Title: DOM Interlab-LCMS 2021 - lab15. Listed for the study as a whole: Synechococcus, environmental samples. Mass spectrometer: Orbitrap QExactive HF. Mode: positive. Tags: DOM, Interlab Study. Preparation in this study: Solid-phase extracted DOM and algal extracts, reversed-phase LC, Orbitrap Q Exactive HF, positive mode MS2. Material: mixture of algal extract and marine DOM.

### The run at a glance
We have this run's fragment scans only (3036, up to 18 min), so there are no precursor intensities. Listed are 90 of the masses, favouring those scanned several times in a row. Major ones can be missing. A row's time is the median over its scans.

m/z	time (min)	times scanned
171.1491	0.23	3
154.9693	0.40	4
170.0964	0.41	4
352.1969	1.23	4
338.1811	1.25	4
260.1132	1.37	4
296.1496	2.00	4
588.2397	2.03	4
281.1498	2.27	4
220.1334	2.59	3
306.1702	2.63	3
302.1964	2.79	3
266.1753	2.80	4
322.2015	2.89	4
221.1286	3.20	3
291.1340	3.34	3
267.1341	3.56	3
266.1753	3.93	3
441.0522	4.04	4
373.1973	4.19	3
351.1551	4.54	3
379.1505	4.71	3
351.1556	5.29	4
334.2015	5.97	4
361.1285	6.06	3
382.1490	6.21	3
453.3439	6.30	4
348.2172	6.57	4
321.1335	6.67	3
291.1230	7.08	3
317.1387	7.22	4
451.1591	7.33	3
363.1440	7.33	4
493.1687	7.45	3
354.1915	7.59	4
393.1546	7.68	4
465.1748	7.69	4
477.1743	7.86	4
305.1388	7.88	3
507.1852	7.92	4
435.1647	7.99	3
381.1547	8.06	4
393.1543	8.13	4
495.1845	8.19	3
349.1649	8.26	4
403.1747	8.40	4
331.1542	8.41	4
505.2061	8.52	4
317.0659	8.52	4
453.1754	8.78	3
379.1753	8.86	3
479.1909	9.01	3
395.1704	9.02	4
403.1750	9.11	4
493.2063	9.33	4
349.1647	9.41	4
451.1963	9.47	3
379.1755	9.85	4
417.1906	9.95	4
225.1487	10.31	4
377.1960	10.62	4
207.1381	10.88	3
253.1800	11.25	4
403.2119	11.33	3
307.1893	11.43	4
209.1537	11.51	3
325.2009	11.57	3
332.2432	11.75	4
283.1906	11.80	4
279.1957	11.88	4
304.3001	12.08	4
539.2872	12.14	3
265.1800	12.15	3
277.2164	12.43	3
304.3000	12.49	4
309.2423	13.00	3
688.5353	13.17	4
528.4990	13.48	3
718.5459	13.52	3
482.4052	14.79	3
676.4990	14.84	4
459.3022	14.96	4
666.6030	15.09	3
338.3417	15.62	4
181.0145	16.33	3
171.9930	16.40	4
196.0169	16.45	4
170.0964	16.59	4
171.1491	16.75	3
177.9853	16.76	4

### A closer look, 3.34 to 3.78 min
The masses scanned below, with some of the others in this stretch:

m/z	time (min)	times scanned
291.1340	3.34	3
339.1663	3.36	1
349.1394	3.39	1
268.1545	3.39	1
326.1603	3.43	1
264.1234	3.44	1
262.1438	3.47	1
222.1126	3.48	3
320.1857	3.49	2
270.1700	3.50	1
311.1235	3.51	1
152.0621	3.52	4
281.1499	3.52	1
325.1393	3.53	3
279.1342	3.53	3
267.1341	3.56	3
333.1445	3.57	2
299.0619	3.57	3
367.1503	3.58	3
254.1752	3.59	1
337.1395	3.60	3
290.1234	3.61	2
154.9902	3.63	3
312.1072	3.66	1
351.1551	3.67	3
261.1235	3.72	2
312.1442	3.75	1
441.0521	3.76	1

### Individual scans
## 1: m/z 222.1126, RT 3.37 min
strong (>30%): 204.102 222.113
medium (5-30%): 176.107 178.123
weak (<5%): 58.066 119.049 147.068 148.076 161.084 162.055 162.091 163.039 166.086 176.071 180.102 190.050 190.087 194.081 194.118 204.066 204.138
The ion is C12H16NO3+. Confidence 1.00.
Peaks:
222.113 precursor
204.102 C12H14NO2+ (H2O lost)
190.087 C11H12NO2+ (CH4O lost)
178.123 C11H16NO+ (CO2 lost)
176.107 C11H14NO+ (CH2O2 lost)
176.071 C10H10NO2+ (C2H6O lost)
163.039 C9H7O3+ (C3H9N lost)
119.049 C8H7O+

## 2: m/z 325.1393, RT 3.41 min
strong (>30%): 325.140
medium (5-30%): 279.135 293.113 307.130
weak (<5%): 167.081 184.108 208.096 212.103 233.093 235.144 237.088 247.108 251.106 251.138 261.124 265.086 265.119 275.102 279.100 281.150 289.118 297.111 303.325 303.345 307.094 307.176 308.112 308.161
The ion is C15H21N2O6+. Confidence 0.98.
Peaks:
325.140 precursor
307.130 C15H19N2O5+ (H2O lost)
293.113 C14H17N2O5+ (CH4O lost)
289.118 C15H17N2O4+ (2 H2O lost)
281.150 C14H21N2O4+ (CO2 lost)
279.135 C14H19N2O4+ (CH2O2 lost)
275.102 C14H15N2O4+
265.119 C13H17N2O4+ (C2H4O2 lost)
261.124 C14H17N2O3+ (CH2O2 + H2O lost)
247.108 C13H15N2O3+ (C2H6O3 lost)
237.088 C11H13N2O4+ (C4H8O2 lost)
235.144 C13H19N2O2+ (C2H2O4 lost)
233.093 C12H13N2O3+ (C3H8O3 lost)
208.096 C11H14NO3+
167.081 C8H11N2O2+

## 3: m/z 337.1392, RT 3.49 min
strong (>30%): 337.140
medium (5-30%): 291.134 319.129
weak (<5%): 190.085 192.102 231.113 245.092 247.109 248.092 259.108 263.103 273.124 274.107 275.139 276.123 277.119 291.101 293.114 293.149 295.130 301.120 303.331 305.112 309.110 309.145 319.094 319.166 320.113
Tentative composition C16H21N2O6+. Confidence 0.85.
Peaks:
337.140 precursor
320.113 C16H18NO6+ (NH3 lost)
319.129 C16H19N2O5+ (H2O lost)
309.145 C15H21N2O5+ (CO lost)
309.110 C14H17N2O6+ (C2H4 lost)
301.120 C16H17N2O4+ (2 H2O lost)
295.130 C14H19N2O5+ (C2H2O lost)
293.114 C14H17N2O5+ (C2H4O lost)
291.134 C15H19N2O4+ (CH2O2 lost)
277.119 C14H17N2O4+ (C2H4O2 lost)
276.123 C15H18NO4+ (CH3NO2 lost)
275.139 C15H19N2O3+ (CH2O3 lost)
274.107 C15H16NO4+ (CH5NO2 lost)
273.124 C15H17N2O3+ (CH2O2 + H2O lost)
263.103 C13H15N2O4+ (C3H6O2 lost)
259.108 C14H15N2O3+ (C2H6O3 lost)
248.092 C13H14NO4+ (C3H7NO2 lost)
247.109 C13H15N2O3+ (C3H6O3 lost)
245.092 C13H13N2O3+ (C3H8O3 lost)
231.113 C13H15N2O2+
192.102 C11H14NO2+

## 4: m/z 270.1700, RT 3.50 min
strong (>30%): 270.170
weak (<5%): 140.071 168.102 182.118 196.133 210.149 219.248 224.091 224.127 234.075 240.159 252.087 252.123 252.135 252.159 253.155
The ion is C14H24NO4+. Confidence 0.94.
Peaks:
270.170 precursor
252.159 C14H22NO3+ (H2O lost)
252.135 C14H20O4+•
210.149 C12H20NO2+ (C2H4O2 lost)
196.133 C11H18NO2+ (C3H6O2 lost)
182.118 C10H16NO2+ (C4H8O2 lost)
168.102 C9H14NO2+
140.071 C7H10NO2+

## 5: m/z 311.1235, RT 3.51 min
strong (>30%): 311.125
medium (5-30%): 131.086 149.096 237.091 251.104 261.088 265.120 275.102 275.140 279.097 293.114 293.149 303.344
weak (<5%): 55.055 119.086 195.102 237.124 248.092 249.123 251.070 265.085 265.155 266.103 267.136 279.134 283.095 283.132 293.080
Tentative composition C14H19N2O6+. Confidence 0.90.
Peaks:
311.125 precursor
293.114 C14H17N2O5+ (H2O lost)
279.097 C13H15N2O5+ (CH4O lost)
275.102 C14H15N2O4+ (2 H2O lost)
267.136 C13H19N2O4+ (CO2 lost)
266.103 C13H16NO5+ (CH3NO lost)
265.120 C13H17N2O4+ (CH2O2 lost)
261.088 C13H13N2O4+
249.123 C13H17N2O3+ (CH2O3 lost)
248.092 C13H14NO4+ (CH5NO2 lost)
237.124 C12H17N2O3+ (C2H2O3 lost)
195.102 C11H15O3+
149.096 C10H13O+
131.086 C10H11+
119.086 C9H11+
55.055 C4H7+

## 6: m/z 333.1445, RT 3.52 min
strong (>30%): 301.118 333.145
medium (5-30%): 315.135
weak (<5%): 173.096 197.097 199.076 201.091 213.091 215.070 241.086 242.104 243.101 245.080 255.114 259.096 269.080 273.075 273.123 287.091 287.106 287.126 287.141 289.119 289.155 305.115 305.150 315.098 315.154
The ion is C17H21N2O5+. Confidence 1.00.
Peaks:
333.145 precursor
315.135 C17H19N2O4+ (H2O lost)
301.118 C16H17N2O4+ (CH4O lost)
289.155 C16H21N2O3+ (CO2 lost)
289.119 C15H17N2O4+ (C2H4O lost)
287.141 C16H19N2O3+ (CH2O2 lost)
287.091 C16H15O5+ (CH6N2 lost)
273.123 C15H17N2O3+ (C2H4O2 lost)
259.096 C15H15O4+ (C2H6N2O lost)
243.101 C15H15O3+ (C2H6N2O2 lost)
201.091 C13H13O2+
199.076 C13H11O2+

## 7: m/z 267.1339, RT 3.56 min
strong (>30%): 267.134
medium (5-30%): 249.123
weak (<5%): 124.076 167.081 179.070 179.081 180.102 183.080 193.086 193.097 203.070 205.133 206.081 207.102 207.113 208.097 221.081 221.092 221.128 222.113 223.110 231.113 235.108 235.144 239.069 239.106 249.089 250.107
The ion is C13H19N2O4+. Confidence 0.95.
Peaks:
267.134 precursor
250.107 C13H16NO4+ (NH3 lost)
249.123 C13H17N2O3+ (H2O lost)
235.108 C12H15N2O3+ (CH4O lost)
231.113 C13H15N2O2+ (2 H2O lost)
222.113 C12H16NO3+ (CH3NO lost)
221.128 C12H17N2O2+ (CH2O2 lost)
221.092 C11H13N2O3+ (C2H6O lost)
221.081 C12H13O4+ (CH6N2 lost)
208.097 C11H14NO3+ (C2H5NO lost)
207.113 C11H15N2O2+ (C2H4O2 lost)
207.102 C12H15O3+ (CH4N2O lost)
206.081 C11H12NO3+ (C2H7NO lost)
203.070 C12H11O3+
193.097 C10H13N2O2+ (C3H6O2 lost)
193.086 C11H13O3+ (C2H6N2O lost)
180.102 C10H14NO2+ (C3H5NO2 lost)
179.070 C10H11O3+ (C3H8N2O lost)
167.081 C8H11N2O2+
124.076 C7H10NO+

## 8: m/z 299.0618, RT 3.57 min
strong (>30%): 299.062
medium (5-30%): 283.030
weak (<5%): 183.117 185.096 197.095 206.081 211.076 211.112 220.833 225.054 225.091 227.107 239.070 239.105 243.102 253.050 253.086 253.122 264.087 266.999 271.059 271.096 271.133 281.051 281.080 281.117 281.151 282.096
Neutral losses: H2O to 281.051.

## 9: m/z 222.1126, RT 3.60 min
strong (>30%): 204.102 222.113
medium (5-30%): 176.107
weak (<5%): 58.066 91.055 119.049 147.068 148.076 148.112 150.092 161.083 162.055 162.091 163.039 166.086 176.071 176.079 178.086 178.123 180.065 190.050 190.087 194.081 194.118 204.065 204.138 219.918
The ion is C12H16NO3+. Confidence 1.00.
Peaks:
222.113 precursor
204.102 C12H14NO2+ (H2O lost)
194.118 C11H16NO2+ (CO lost)
194.081 C10H12NO3+ (C2H4 lost)
190.087 C11H12NO2+ (CH4O lost)
178.123 C11H16NO+ (CO2 lost)
176.107 C11H14NO+ (CH2O2 lost)
176.071 C10H10NO2+ (C2H6O lost)
163.039 C9H7O3+ (C3H9N lost)
162.091 C10H12NO+ (C2H4O2 lost)
148.076 C9H10NO+ (C3H6O2 lost)
119.049 C8H7O+

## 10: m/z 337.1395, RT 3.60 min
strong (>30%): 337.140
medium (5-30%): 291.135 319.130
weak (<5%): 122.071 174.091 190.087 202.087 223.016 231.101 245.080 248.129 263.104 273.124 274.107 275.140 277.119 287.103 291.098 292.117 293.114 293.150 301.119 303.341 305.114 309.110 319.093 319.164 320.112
Tentative composition C16H21N2O6+. Confidence 0.85.
Peaks:
337.140 precursor
319.130 C16H19N2O5+ (H2O lost)
309.110 C14H17N2O6+ (C2H4 lost)
305.114 C15H17N2O5+ (CH4O lost)
301.119 C16H17N2O4+ (2 H2O lost)
293.150 C15H21N2O4+ (CO2 lost)
293.114 C14H17N2O5+ (C2H4O lost)
291.135 C15H19N2O4+ (CH2O2 lost)
291.098 C14H15N2O5+ (C2H6O lost)
287.103 C15H15N2O4+
277.119 C14H17N2O4+ (C2H4O2 lost)
275.140 C15H19N2O3+ (CH2O3 lost)
274.107 C15H16NO4+ (CH5NO2 lost)
273.124 C15H17N2O3+ (CH2O2 + H2O lost)
263.104 C13H15N2O4+ (C3H6O2 lost)
248.129 C14H18NO3+ (C2H3NO3 lost)
245.080 C14H13O4+ (C2H8N2O2 lost)
231.101 C14H15O3+
202.087 C12H12NO2+
190.087 C11H12NO2+
174.091 C11H12NO+

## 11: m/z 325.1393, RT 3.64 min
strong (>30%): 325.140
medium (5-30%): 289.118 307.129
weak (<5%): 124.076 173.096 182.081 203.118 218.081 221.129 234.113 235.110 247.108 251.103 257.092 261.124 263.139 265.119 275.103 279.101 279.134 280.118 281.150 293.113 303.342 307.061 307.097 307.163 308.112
Likely formula C15H20N2O6 ([M+H]+, ion C15H21N2O6+). Confidence 0.72.
Peaks:
325.140 precursor
307.129 C15H19N2O5+ (H2O lost)
293.113 C14H17N2O5+ (CH4O lost)
289.118 C15H17N2O4+ (2 H2O lost)
281.150 C14H21N2O4+ (CO2 lost)
280.118 C14H18NO5+ (CH3NO lost)
279.134 C14H19N2O4+ (CH2O2 lost)
275.103 C14H15N2O4+
265.119 C13H17N2O4+ (C2H4O2 lost)
263.139 C14H19N2O3+ (CH2O3 lost)
261.124 C14H17N2O3+ (CH2O2 + H2O lost)
257.092 C14H13N2O3+
251.103 C12H15N2O4+ (C3H6O2 lost)
247.108 C13H15N2O3+ (C2H6O3 lost)
234.113 C13H16NO3+ (C2H5NO3 lost)
221.129 C12H17N2O2+
218.081 C12H12NO3+
203.118 C12H15N2O+
182.081 C9H12NO3+
173.096 C12H13O+
124.076 C7H10NO+

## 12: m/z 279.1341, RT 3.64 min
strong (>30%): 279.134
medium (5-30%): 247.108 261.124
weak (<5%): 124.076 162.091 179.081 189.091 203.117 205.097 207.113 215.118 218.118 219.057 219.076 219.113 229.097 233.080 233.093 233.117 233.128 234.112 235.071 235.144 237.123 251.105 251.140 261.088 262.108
Tentative composition C14H19N2O4+. Confidence 0.90.
Peaks:
279.134 precursor
262.108 C14H16NO4+ (NH3 lost)
261.124 C14H17N2O3+ (H2O lost)
251.140 C13H19N2O3+ (CO lost)
247.108 C13H15N2O3+ (CH4O lost)
237.123 C12H17N2O3+ (C2H2O lost)
235.144 C13H19N2O2+ (CO2 lost)
235.071 C11H11N2O4+ (C3H8 lost)
234.112 C13H16NO3+ (CH3NO lost)
233.128 C13H17N2O2+ (CH2O2 lost)
233.093 C12H13N2O3+ (C2H6O lost)
229.097 C13H13N2O2+
219.113 C12H15N2O2+ (C2H4O2 lost)
219.076 C11H11N2O3+ (C3H8O lost)
218.118 C13H16NO2+ (CH3NO2 lost)
215.118 C13H15N2O+ (CH2O2 + H2O lost)
207.113 C11H15N2O2+ (C3H4O2 lost)
205.097 C11H13N2O2+ (C3H6O2 lost)
203.117 C12H15N2O+ (C2H4O3 lost)
189.091 C12H13O2+ (C2H6N2O2 lost)
179.081 C9H11N2O2+
162.091 C10H12NO+
124.076 C7H10NO+

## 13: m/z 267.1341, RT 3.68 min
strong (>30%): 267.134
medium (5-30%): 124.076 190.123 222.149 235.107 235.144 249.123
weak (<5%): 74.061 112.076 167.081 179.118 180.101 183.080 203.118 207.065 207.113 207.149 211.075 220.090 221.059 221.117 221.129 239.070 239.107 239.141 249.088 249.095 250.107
Likely formula C13H18N2O4 ([M+H]+, ion C13H19N2O4+). Confidence 0.82.
Peaks:
267.134 precursor
249.123 C13H17N2O3+ (H2O lost)
235.107 C12H15N2O3+ (CH4O lost)
221.129 C12H17N2O2+ (CH2O2 lost)
207.113 C11H15N2O2+ (C2H4O2 lost)
207.065 C11H11O4+ (C2H8N2 lost)
203.118 C12H15N2O+ (CH2O2 + H2O lost)
190.123 C12H16NO+ (CH3NO3 lost)
180.101 C10H14NO2+ (C3H5NO2 lost)
179.118 C10H15N2O+ (C3H4O3 lost)
167.081 C8H11N2O2+
124.076 C7H10NO+
112.076 C6H10NO+
74.061 C3H8NO+

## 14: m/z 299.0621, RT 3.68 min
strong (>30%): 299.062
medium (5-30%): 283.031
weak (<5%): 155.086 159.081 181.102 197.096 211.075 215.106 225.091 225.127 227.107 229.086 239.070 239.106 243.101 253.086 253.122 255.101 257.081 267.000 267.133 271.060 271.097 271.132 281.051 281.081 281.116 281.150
Neutral losses: H2O to 281.051.

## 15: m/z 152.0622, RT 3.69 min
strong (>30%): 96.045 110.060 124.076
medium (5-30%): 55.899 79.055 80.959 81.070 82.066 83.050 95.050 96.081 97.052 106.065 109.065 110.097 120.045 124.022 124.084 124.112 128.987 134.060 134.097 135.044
No confident match or formula.

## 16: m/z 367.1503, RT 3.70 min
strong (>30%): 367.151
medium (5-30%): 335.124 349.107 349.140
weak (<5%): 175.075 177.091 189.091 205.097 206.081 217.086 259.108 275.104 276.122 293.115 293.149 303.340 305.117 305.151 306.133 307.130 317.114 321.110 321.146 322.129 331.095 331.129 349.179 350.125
Likely formula C17H22N2O7 ([M+H]+, ion C17H23N2O7+). Confidence 0.83.
Peaks:
367.151 precursor
350.125 C17H20NO7+ (NH3 lost)
349.140 C17H21N2O6+ (H2O lost)
335.124 C16H19N2O6+ (CH4O lost)
331.129 C17H19N2O5+ (2 H2O lost)
322.129 C16H20NO6+ (CH3NO lost)
321.146 C16H21N2O5+ (CH2O2 lost)
321.110 C15H17N2O6+ (C2H6O lost)
317.114 C16H17N2O5+
307.130 C15H19N2O5+ (C2H4O2 lost)
306.133 C16H20NO5+ (CH3NO2 lost)
305.151 C16H21N2O4+ (CH2O3 lost)
293.149 C15H21N2O4+ (C2H2O3 lost)
293.115 C14H17N2O5+ (C3H6O2 lost)
275.104 C14H15N2O4+ (C3H8O3 lost)
259.108 C14H15N2O3+
217.086 C13H13O3+
206.081 C11H12NO3+
205.097 C11H13N2O2+
189.091 C12H13O2+
177.091 C11H13O2+
175.075 C11H11O2+

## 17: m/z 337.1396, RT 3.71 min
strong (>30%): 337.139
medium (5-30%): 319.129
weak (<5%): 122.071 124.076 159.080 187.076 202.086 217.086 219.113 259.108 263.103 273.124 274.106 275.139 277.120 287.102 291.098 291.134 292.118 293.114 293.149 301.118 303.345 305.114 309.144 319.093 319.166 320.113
Tentative composition C16H21N2O6+. Confidence 0.85.
Peaks:
337.139 precursor
320.113 C16H18NO6+ (NH3 lost)
319.129 C16H19N2O5+ (H2O lost)
305.114 C15H17N2O5+ (CH4O lost)
301.118 C16H17N2O4+ (2 H2O lost)
293.149 C15H21N2O4+ (CO2 lost)
293.114 C14H17N2O5+ (C2H4O lost)
292.118 C15H18NO5+ (CH3NO lost)
291.134 C15H19N2O4+ (CH2O2 lost)
291.098 C14H15N2O5+ (C2H6O lost)
277.120 C14H17N2O4+ (C2H4O2 lost)
275.139 C15H19N2O3+ (CH2O3 lost)
273.124 C15H17N2O3+ (CH2O2 + H2O lost)
263.103 C13H15N2O4+ (C3H6O2 lost)
259.108 C14H15N2O3+ (C2H6O3 lost)
219.113 C12H15N2O2+
217.086 C13H13O3+
202.086 C12H12NO2+
187.076 C12H11O2+
159.080 C11H11O+
124.076 C7H10NO+

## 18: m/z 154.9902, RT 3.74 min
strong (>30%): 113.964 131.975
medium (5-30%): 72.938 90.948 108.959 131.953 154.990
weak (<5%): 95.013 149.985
Reads as inorganic or metal-containing ion. Confidence 0.80.

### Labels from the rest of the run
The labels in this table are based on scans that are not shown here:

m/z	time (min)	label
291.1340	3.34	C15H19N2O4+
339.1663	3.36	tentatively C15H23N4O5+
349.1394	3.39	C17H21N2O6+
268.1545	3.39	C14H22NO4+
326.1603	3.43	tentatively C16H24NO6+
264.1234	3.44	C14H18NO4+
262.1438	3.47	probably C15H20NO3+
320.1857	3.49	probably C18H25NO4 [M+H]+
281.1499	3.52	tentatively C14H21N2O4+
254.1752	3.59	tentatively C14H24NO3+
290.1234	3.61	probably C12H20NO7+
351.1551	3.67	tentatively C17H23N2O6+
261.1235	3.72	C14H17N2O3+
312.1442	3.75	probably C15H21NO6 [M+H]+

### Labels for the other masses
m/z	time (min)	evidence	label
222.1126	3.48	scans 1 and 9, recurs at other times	C12H16NO3+ (perhaps background, or a peak's tail)
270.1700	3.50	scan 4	C14H24NO4+
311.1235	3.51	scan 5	tentatively C14H19N2O6+
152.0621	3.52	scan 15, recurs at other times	unknown (perhaps background, or a peak's tail)
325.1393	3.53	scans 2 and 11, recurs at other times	probably C15H20N2O6 [M+H]+ (perhaps background, or a peak's tail)
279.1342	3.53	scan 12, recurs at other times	tentatively C14H19N2O4+ (perhaps background, or a peak's tail)
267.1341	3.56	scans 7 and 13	probably C13H18N2O4 [M+H]+
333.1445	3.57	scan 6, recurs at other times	C17H21N2O5+ (perhaps background, or a peak's tail)
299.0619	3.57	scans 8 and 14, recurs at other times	unknown (perhaps background, or a peak's tail)
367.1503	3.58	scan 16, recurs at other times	probably C17H22N2O7 [M+H]+ (perhaps background, or a peak's tail)
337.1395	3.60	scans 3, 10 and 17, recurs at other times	tentatively C16H21N2O6+ (perhaps background, or a peak's tail)
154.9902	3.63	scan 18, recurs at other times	probably an inorganic or metal-containing ion (perhaps background, or a peak's tail)
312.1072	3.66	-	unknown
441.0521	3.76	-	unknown